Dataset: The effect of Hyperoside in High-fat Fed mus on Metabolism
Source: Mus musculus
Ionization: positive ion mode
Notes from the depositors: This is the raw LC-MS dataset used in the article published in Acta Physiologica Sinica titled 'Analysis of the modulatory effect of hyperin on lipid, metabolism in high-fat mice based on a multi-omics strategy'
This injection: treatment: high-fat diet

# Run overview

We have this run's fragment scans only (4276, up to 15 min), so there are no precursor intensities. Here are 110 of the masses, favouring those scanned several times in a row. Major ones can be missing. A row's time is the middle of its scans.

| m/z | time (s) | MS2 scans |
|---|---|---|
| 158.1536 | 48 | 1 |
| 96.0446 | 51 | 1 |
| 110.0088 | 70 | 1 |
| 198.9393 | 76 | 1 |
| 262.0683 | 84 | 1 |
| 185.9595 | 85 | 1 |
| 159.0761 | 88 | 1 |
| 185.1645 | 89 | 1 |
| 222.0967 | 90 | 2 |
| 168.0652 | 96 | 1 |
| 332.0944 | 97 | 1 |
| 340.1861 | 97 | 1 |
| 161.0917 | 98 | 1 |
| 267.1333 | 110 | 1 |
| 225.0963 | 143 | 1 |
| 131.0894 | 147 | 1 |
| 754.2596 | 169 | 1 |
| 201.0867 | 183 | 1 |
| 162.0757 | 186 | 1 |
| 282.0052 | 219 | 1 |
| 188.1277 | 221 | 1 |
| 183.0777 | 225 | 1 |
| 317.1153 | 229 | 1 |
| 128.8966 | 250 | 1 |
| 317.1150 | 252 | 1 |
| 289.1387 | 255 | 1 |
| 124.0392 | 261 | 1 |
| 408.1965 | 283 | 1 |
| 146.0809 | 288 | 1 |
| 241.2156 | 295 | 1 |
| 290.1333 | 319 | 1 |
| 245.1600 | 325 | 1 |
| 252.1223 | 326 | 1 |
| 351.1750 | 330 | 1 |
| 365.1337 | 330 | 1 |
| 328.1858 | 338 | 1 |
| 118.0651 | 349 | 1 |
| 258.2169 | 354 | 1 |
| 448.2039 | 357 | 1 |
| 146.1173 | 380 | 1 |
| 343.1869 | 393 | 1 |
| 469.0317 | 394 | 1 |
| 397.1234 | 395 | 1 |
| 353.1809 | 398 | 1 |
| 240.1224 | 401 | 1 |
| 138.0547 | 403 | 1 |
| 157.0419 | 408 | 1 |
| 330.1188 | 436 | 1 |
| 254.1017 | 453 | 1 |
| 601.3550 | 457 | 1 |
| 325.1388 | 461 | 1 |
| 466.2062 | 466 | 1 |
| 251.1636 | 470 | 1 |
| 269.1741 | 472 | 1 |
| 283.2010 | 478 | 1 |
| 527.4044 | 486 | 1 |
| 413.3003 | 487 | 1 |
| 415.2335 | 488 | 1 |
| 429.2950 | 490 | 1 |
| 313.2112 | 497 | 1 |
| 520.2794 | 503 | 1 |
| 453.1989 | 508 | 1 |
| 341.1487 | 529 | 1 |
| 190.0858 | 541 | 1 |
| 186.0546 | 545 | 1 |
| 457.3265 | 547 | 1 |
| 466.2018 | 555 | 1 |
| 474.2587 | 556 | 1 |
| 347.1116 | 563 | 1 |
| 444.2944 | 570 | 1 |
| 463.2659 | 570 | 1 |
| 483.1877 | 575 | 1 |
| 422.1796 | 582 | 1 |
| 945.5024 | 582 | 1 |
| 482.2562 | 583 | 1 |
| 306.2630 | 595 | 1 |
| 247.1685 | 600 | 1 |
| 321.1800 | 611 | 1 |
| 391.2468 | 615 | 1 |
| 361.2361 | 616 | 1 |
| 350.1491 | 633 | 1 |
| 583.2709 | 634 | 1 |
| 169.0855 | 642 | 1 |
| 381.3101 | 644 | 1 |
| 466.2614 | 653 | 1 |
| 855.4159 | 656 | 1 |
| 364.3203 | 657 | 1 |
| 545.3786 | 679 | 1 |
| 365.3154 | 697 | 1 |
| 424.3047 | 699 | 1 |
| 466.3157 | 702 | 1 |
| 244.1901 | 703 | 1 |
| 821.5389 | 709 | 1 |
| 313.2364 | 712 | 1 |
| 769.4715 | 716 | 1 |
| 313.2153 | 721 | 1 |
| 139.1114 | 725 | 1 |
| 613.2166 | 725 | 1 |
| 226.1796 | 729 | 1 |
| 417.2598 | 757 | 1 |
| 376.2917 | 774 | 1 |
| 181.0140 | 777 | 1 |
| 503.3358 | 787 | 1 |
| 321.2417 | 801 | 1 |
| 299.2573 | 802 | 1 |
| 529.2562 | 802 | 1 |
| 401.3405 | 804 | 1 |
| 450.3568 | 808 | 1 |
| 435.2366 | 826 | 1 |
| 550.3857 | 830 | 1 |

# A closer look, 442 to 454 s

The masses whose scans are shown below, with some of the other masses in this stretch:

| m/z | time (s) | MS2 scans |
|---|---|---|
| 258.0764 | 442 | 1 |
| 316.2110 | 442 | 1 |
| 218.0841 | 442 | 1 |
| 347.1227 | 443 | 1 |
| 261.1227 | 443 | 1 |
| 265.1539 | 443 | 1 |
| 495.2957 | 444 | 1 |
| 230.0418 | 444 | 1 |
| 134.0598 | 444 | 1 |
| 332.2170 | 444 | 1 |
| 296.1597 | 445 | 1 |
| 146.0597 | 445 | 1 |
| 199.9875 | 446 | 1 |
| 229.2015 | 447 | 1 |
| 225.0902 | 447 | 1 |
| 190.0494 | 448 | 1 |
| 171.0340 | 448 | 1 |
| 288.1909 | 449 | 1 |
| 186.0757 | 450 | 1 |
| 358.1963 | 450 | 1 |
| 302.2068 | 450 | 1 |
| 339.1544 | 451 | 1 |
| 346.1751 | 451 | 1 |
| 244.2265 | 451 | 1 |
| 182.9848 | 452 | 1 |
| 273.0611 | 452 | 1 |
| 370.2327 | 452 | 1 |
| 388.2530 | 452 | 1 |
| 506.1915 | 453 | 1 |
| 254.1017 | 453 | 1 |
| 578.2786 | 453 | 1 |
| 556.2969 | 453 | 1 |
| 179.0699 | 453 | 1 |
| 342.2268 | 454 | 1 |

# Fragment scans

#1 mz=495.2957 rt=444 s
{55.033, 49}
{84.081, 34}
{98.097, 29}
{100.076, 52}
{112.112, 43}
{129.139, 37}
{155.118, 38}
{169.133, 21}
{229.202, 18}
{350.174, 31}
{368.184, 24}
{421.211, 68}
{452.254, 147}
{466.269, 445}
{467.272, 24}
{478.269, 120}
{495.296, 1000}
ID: C28H39N4O4+; most likely C28H38N4O4 as [M+H]+. No structure assigned. Likely class: Macrolactams.
Annotated peaks:
- m/z 84.081 C5H10N+
- m/z 98.097 C6H12N+
- m/z 100.076 C5H10NO+
- m/z 112.112 C7H14N+
- m/z 129.139 C7H17N2+
- m/z 155.118 C8H15N2O+
- m/z 169.133 C9H17N2O+
- m/z 229.202 C11H25N4O+
- m/z 421.211 C25H29N2O4+ (C3H10N2 lost)
- m/z 452.254 C26H34N3O4+ (C2H5N lost)
- m/z 466.269 C27H36N3O4+ (CH3N lost)
- m/z 478.269 C28H36N3O4+ (NH3 lost)
- m/z 495.296 precursor
Structure candidates for C28H38N4O4 [M+H]+, most likely first:
- O=C1CC2NCCCNCCCCN(CCCN1)C(=O)CCc1ccc(O)c(c1)Oc1ccc2cc1 (in silico) 0.17
- something else 0.83

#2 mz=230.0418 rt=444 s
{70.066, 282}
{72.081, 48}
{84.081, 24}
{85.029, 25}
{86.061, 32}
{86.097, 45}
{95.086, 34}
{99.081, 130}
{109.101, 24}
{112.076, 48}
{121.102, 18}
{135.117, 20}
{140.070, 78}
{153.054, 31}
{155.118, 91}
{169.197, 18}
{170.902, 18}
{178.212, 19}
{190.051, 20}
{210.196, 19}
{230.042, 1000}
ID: Low-mass fragments fit 153.054 C8H9O3+, 85.029 C4H5O2+, 72.081 C4H10N+. No formula scored well. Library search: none.

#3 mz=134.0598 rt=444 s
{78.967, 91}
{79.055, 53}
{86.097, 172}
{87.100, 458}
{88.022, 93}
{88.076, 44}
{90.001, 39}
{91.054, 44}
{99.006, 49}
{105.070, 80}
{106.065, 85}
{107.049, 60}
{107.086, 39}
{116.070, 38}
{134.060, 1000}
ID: C8H8NO+; most likely C8H7NO as [M+H]+. No structure assigned.

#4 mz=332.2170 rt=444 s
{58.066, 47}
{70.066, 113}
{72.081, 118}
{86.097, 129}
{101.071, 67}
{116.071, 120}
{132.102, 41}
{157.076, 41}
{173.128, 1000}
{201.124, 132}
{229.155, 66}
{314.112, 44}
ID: C15H30N3O5+; most likely C15H29N3O5 as [M+H]+. No structure assigned.
Annotated peaks:
- m/z 58.066 C3H8N+
- m/z 70.066 C4H8N+
- m/z 72.081 C4H10N+
- m/z 86.097 C5H12N+
- m/z 101.071 C4H9N2O+
- m/z 116.071 C5H10NO2+
- m/z 132.102 C6H14NO2+
- m/z 157.076 C10H9N2+
- m/z 173.128 C8H17N2O2+
- m/z 201.124 C9H17N2O3+
- m/z 229.155 C11H21N2O3+
Structure candidates for C15H29N3O5 [M+H]+, most likely first:
- Thr-Val-Leu, CC(C)CC(NC(=O)C(NC(=O)C(N)C(C)O)C(C)C)C(=O)O 0.21
- Thr-Val-Ile, CCC(C)C(NC(=O)C(NC(=O)C(N)C(C)O)C(C)C)C(=O)O 0.09
- something else 0.70

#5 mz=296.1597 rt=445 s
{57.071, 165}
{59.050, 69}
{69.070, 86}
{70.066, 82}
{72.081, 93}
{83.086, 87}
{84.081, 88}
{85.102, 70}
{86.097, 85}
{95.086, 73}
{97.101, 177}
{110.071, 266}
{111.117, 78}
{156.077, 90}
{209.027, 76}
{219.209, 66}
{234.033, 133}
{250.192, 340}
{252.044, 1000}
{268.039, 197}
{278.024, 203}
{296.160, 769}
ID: Low-mass fragments fit 156.077 C6H10N3O2+, 111.117 C8H15+, 110.071 C5H8N3+, 97.101 C7H13+, 95.086 C7H11+, 86.097 C5H12N+, 85.102 C6H13+, 84.081 C5H10N+, 83.086 C6H11+, 72.081 C4H10N+, 70.066 C4H8N+, 69.070 C5H9+. Commonly read as 110.071 (histidine immonium), though other structures fit. No formula scored well. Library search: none.

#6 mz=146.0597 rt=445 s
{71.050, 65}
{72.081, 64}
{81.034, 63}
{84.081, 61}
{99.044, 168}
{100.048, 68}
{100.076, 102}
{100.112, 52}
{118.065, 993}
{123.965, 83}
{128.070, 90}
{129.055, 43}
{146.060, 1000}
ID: Ion formula C9H8NO+; adduct and structure open.
Annotated peaks:
- m/z 81.034 C5H5O+ (C4H3N lost)
- m/z 118.065 C8H8N+ (CO lost)
- m/z 146.060 precursor

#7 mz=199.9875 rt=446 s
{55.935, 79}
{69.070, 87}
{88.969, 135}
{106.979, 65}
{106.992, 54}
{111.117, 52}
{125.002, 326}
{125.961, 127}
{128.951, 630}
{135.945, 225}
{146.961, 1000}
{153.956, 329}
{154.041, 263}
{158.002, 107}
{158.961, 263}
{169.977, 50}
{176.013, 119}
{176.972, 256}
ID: Probably not a sample metabolite as such: iron adduct ion, FeC5H8N2O3+.

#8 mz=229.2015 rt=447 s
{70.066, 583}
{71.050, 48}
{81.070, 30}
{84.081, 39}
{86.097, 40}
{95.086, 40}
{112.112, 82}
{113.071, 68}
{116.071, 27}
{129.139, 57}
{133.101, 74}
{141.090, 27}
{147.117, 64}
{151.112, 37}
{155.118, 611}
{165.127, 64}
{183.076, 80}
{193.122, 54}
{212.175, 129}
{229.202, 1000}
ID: Tentative composition C11H25N4O+. This spectrum alone may not be enough to confirm it.
Annotated peaks:
- m/z 70.066 C4H8N+
- m/z 71.050 C4H7O+
- m/z 81.070 C6H9+
- m/z 84.081 C5H10N+
- m/z 86.097 C5H12N+
- m/z 95.086 C7H11+
- m/z 112.112 C7H14N+
- m/z 113.071 C5H9N2O+
- m/z 129.139 C7H17N2+
- m/z 155.118 C8H15N2O+ (C3H10N2 lost)
- m/z 165.127 C9H15N3+•
- m/z 212.175 C11H22N3O+ (NH3 lost)
- m/z 229.202 precursor
Structure candidates for C11H24N4O [M+H]+, most likely first:
- NCCCNCCCCN1CCCNC1=O (in silico) 0.11
- something else 0.89

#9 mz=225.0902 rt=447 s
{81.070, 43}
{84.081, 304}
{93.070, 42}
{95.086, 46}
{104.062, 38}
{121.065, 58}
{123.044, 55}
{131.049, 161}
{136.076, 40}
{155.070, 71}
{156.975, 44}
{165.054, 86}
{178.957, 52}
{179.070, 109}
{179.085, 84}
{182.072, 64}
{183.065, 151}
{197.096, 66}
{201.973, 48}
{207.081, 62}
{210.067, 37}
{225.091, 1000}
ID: Losses from the precursor: H2O to 207.081, CO to 197.096, CH2O2 to 179.085. Low-mass fragments fit 123.044 C7H7O2+, 121.065 C8H9O+, 95.086 C7H11+, 93.070 C7H9+, 84.081 C5H10N+, 81.070 C6H9+. Commonly read as 84.081 (lysine or pipecolate immonium), though other structures fit. No formula scored well. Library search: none.

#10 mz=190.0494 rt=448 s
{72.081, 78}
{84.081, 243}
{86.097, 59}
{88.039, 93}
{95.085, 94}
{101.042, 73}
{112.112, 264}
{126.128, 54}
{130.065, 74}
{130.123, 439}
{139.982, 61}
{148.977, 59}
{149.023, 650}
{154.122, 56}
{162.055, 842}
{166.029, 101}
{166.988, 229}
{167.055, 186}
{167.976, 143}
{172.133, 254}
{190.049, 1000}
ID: Ion formula C10H8NO3+; adduct and structure open.

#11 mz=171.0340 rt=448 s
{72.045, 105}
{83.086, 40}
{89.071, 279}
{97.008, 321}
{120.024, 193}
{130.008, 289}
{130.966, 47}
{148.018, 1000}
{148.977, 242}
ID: No formula scored well. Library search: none.

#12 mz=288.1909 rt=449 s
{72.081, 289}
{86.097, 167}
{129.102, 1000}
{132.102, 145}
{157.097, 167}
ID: C13H26N3O4+; most likely C13H25N3O4 as [M+H]+. No structure assigned. Likely class: Carboxylic acids and derivatives.
Annotated peaks:
- m/z 72.081 C4H10N+
- m/z 86.097 C5H12N+
- m/z 129.102 C6H13N2O+
- m/z 132.102 C6H14NO2+
- m/z 157.097 C7H13N2O2+
Structure candidates for C13H25N3O4 [M+H]+, most likely first:
- Gly-Val-Leu, CC(C)CC(NC(=O)C(NC(=O)CN)C(C)C)C(=O)O 0.32
- Gly-Val-Ile, CCC(C)C(NC(=O)C(NC(=O)CN)C(C)C)C(=O)O 0.07
- something else 0.61

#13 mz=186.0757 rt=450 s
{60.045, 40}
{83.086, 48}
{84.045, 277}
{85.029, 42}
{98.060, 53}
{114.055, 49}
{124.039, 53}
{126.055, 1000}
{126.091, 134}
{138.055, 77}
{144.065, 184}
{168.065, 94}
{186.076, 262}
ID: Ion formula C8H12NO4+; adduct and structure open.
Annotated peaks:
- m/z 60.045 C2H6NO+
- m/z 83.086 C6H11+
- m/z 84.045 C4H6NO+
- m/z 85.029 C4H5O2+
- m/z 98.060 C5H8NO+ (C3H4O3 lost)
- m/z 114.055 C5H8NO2+ (C3H4O2 lost)
- m/z 124.039 C6H6NO2+ (C2H6O2 lost)
- m/z 126.055 C6H8NO2+ (C2H4O2 lost)
- m/z 138.055 C7H8NO2+ (CH4O2 lost)
- m/z 144.065 C6H10NO3+ (C2H2O lost)
- m/z 168.065 C8H10NO3+ (H2O lost)
- m/z 186.076 precursor
Structure candidates, most likely first:
- CC(=O)NC1C2OCC(O2)C(O)C1O as [M+H-H2O]+ 0.06
- N-acetylglucosamine, CC(=O)NC1C(O)OC(CO)C(O)C1O as [M+H-2H2O]+ 0.05
- CC(=O)NC1=CC(O)C(CO)OC1O as [M+H-H2O]+ 0.03
- something else 0.86

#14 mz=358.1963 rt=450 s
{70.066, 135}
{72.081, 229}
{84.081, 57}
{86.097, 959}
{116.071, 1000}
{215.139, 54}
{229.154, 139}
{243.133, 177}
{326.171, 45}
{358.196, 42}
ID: C16H28N3O6+; most likely C16H27N3O6 as [M+H]+. No structure assigned. Likely class: Carboxylic acids and derivatives.
Annotated peaks:
- m/z 70.066 C4H8N+
- m/z 72.081 C4H10N+
- m/z 84.081 C5H10N+
- m/z 86.097 C5H12N+
- m/z 116.071 C5H10NO2+
- m/z 215.139 C10H19N2O3+
- m/z 229.154 C11H21N2O3+
- m/z 243.133 C11H19N2O4+
- m/z 326.171 C15H24N3O5+ (CH4O lost)
- m/z 358.196 precursor
Structure candidates for C16H27N3O6 [M+H]+, most likely first:
- CCC(C)C(NC(=O)C(CO)NC(C)=O)C(=O)N1CCCC1C(=O)O (in silico) 0.12
- something else 0.88

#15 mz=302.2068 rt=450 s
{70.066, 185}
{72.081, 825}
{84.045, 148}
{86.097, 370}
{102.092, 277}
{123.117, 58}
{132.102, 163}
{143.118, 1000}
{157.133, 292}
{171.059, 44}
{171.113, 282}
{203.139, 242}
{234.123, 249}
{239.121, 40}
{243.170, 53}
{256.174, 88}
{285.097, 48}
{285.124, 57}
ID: C14H28N3O4+; most likely C14H27N3O4 as [M+H]+. No structure assigned.
Annotated peaks:
- m/z 70.066 C4H8N+
- m/z 72.081 C4H10N+
- m/z 84.045 C4H6NO+
- m/z 86.097 C5H12N+
- m/z 102.092 C5H12NO+
- m/z 123.117 C9H15+
- m/z 132.102 C6H14NO2+
- m/z 143.118 C7H15N2O+
- m/z 157.133 C8H17N2O+
- m/z 171.113 C8H15N2O2+
- m/z 203.139 C9H19N2O3+ (C5H9NO lost)
- m/z 243.170 C12H23N2O3+ (C2H5NO lost)
Structure candidates for C14H27N3O4 [M+H]+, most likely first:
- Ala-Val-Ile, CCC(C)C(NC(=O)C(NC(=O)C(C)N)C(C)C)C(=O)O 0.17
- Ala-Val-Leu, CC(C)CC(NC(=O)C(NC(=O)C(C)N)C(C)C)C(=O)O 0.12
- something else 0.71

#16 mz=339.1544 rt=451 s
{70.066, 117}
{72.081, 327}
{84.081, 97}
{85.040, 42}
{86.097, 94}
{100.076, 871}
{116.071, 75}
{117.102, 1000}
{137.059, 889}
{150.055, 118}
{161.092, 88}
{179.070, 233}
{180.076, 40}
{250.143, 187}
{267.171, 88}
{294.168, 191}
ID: Tentative composition C16H23N2O6+.
Annotated peaks:
- m/z 70.066 C4H8N+
- m/z 72.081 C4H10N+
- m/z 84.081 C5H10N+
- m/z 85.040 C3H5N2O+
- m/z 86.097 C5H12N+
- m/z 100.076 C5H10NO+
- m/z 116.071 C5H10NO2+
- m/z 117.102 C5H13N2O+
- m/z 137.059 C8H9O2+
- m/z 150.055 C8H8NO2+
- m/z 161.092 C6H13N2O3+
- m/z 179.070 C10H11O3+
- m/z 250.143 C14H20NO3+ (C2H3NO3 lost)
Structure candidates for C16H22N2O6 [M+H]+, most likely first:
- COC(=O)c1cc(OC)c(OC)cc1NC(=O)CN1CCOCC1 0.07
- CC(C)C(NC(=O)OC(C)(C)C)C(=O)Oc1ccc([N+](=O)[O-])cc1 0.04
- something else 0.89

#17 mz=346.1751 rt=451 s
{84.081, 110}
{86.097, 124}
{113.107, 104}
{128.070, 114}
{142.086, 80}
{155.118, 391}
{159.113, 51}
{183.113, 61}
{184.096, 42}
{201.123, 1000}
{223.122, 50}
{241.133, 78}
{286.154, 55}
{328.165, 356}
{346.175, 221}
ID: Tentative composition C18H24N3O4+.
Annotated peaks:
- m/z 84.081 C5H10N+
- m/z 86.097 C5H12N+
- m/z 113.107 C6H13N2+
- m/z 128.070 C6H10NO2+
- m/z 142.086 C7H12NO2+
- m/z 155.118 C8H15N2O+
- m/z 159.113 C7H15N2O2+
- m/z 183.113 C9H15N2O2+
- m/z 184.096 C9H14NO3+
- m/z 201.123 C9H17N2O3+
- m/z 223.122 C15H15N2+
- m/z 241.133 C15H17N2O+
- m/z 328.165 C18H22N3O3+ (H2O lost)
- m/z 346.175 precursor
Structure candidates for C18H23N3O4 [M+H]+, most likely first:
- CC(=O)NC(CCCCNCC(=O)c1c[nH]c2ccccc12)C(=O)O (in silico) 0.16
- something else 0.84

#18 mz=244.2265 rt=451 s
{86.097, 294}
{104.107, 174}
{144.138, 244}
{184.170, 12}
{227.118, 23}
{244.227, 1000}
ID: C14H30NO2+; most likely C14H29NO2 as [M+H]+. No structure assigned.
Annotated peaks:
- m/z 86.097 C5H12N+
- m/z 104.107 C5H14NO+
- m/z 144.138 C8H18NO+
- m/z 184.170 C11H22NO+ (C3H8O lost)
- m/z 244.227 precursor

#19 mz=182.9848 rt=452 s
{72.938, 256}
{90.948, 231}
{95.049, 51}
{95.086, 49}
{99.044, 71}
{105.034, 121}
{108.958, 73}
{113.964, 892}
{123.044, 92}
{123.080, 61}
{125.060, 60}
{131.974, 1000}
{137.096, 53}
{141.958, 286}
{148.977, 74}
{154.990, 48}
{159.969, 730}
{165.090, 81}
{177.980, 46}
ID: No formula scored well. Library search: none.

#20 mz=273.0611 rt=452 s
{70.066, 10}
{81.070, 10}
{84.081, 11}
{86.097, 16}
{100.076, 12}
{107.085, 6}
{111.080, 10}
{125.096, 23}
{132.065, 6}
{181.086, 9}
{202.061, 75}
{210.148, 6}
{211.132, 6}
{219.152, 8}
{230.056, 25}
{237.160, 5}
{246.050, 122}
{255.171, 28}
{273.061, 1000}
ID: Tentative composition C12H9N4O4+.
Annotated peaks:
- m/z 202.061 C10H8N3O2+ (C2HNO2 lost)
- m/z 230.056 C11H8N3O3+ (HNCO lost)
- m/z 246.050 C11H8N3O4+ (HCN lost)
- m/z 273.061 precursor
Structure candidates for C12H8N4O4 [M+H]+, most likely first:
- 5-methyl-[1,3]benzodioxolo[5,6-g]pteridine-7,9-dione, Cn1c2nc(=O)[nH]c(=O)c-2nc2cc3c(cc21)OCO3 0.15
- 8-methyl-2,4-dioxo-1H-benzo[g]pteridine-7-carboxylic acid, Cc1cc2nc3[nH]c(=O)[nH]c(=O)c3nc2cc1C(=O)O 0.06
- 7-methyl-2,4-dioxo-1H-benzo[g]pteridine-8-carboxylic acid, Cc1cc2nc3c(=O)[nH]c(=O)[nH]c3nc2cc1C(=O)O 0.06
- 10-methyl-2,4-dioxobenzo[g]pteridine-7-carboxylic acid, Cn1c2nc(=O)[nH]c(=O)c-2nc2cc(C(=O)O)ccc21 0.03
- something else 0.70

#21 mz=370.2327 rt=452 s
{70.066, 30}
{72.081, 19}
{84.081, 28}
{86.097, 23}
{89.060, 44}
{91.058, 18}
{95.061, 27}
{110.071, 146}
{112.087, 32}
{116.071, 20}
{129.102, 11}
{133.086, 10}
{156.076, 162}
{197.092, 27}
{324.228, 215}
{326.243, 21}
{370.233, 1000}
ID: Tentative composition C18H32N3O5+. Likely class: Carboxylic acids and derivatives.
Annotated peaks:
- m/z 70.066 C4H8N+
- m/z 72.081 C4H10N+
- m/z 84.081 C5H10N+
- m/z 86.097 C5H12N+
- m/z 95.061 C5H7N2+
- m/z 110.071 C5H8N3+
- m/z 112.087 C5H10N3+
- m/z 116.071 C5H10NO2+
- m/z 129.102 C6H13N2O+
- m/z 156.076 C6H10N3O2+
- m/z 197.092 C9H13N2O3+
- m/z 324.228 C17H30N3O3+ (CH2O2 lost)
- m/z 370.233 precursor

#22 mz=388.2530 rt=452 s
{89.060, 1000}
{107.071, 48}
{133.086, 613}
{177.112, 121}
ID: C16H34O9, seen as [M+NH4]+; assigned to Octaethylene glycol, OCCOCCOCCOCCOCCOCCOCCOCCO. Likely class: Organooxygen compounds.
Annotated peaks:
- m/z 89.060 C4H9O2+ (piece *CCOCCO)
- m/z 107.071 C4H11O3+ (piece *OCCOCCO)
- m/z 133.086 C6H13O3+ (piece *CCOCCOCCO)
- m/z 177.112 C8H17O4+ (piece *CCOCCOCCOCCO)
Structure candidates for C16H34O9 [M+NH4]+, most likely first:
- Octaethylene glycol, OCCOCCOCCOCCOCCOCCOCCOCCO 0.91
- something else 0.09

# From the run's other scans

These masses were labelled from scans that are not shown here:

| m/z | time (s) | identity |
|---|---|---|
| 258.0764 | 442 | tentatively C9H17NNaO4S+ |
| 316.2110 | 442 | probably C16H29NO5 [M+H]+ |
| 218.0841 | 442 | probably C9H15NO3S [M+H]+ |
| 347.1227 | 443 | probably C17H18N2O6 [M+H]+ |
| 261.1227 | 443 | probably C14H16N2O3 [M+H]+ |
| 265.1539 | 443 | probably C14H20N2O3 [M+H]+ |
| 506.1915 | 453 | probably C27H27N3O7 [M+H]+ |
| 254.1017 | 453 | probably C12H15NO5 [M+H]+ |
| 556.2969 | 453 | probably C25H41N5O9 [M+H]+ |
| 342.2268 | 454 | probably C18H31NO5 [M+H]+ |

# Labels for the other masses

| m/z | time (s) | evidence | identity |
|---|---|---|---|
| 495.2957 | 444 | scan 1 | probably C28H38N4O4 [M+H]+ |
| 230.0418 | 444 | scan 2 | not assigned |
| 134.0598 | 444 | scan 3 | probably C8H7NO [M+H]+ |
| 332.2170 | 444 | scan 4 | probably C15H29N3O5 [M+H]+ |
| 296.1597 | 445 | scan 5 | not assigned |
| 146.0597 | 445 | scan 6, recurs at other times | C9H8NO+ (perhaps background, or a peak's tail) |
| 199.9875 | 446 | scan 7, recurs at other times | probably an iron adduct ion (perhaps background, or a peak's tail) |
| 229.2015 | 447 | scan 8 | tentatively C11H25N4O+ |
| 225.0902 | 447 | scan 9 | not assigned |
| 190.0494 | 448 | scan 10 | probably C10H8NO3+ |
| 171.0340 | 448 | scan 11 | not assigned |
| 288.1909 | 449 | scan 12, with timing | probably C13H25N3O4 [M+H]+, though it may just be [M+2Na-H]+ of the molecule that gives 244.2265 (C14H29NO2) |
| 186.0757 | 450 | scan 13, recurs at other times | C8H12NO4+ (perhaps background, or a peak's tail) |
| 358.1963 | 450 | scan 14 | probably C16H27N3O6 [M+H]+ |
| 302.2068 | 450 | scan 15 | probably C14H27N3O4 [M+H]+ |
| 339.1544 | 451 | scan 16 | tentatively C16H23N2O6+ |
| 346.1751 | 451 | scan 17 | tentatively C18H24N3O4+ |
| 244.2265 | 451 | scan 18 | probably C14H29NO2 [M+H]+ |
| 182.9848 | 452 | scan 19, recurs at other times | not assigned (perhaps background, or a peak's tail) |
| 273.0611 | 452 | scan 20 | tentatively C12H9N4O4+ |
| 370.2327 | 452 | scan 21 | tentatively C18H32N3O5+ |
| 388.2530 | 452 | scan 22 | Octaethylene glycol, C16H34O9 [M+NH4]+, usually a lab contaminant |
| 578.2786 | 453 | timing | probably [M+Na]+ of the molecule that gives 556.2969 (C25H41N5O9) |
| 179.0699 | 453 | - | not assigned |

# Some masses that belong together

- At 453 s, 2 masses probably come from one molecule, C25H41N5O9: 556.2969 [M+H]+ and 578.2786 [M+Na]+.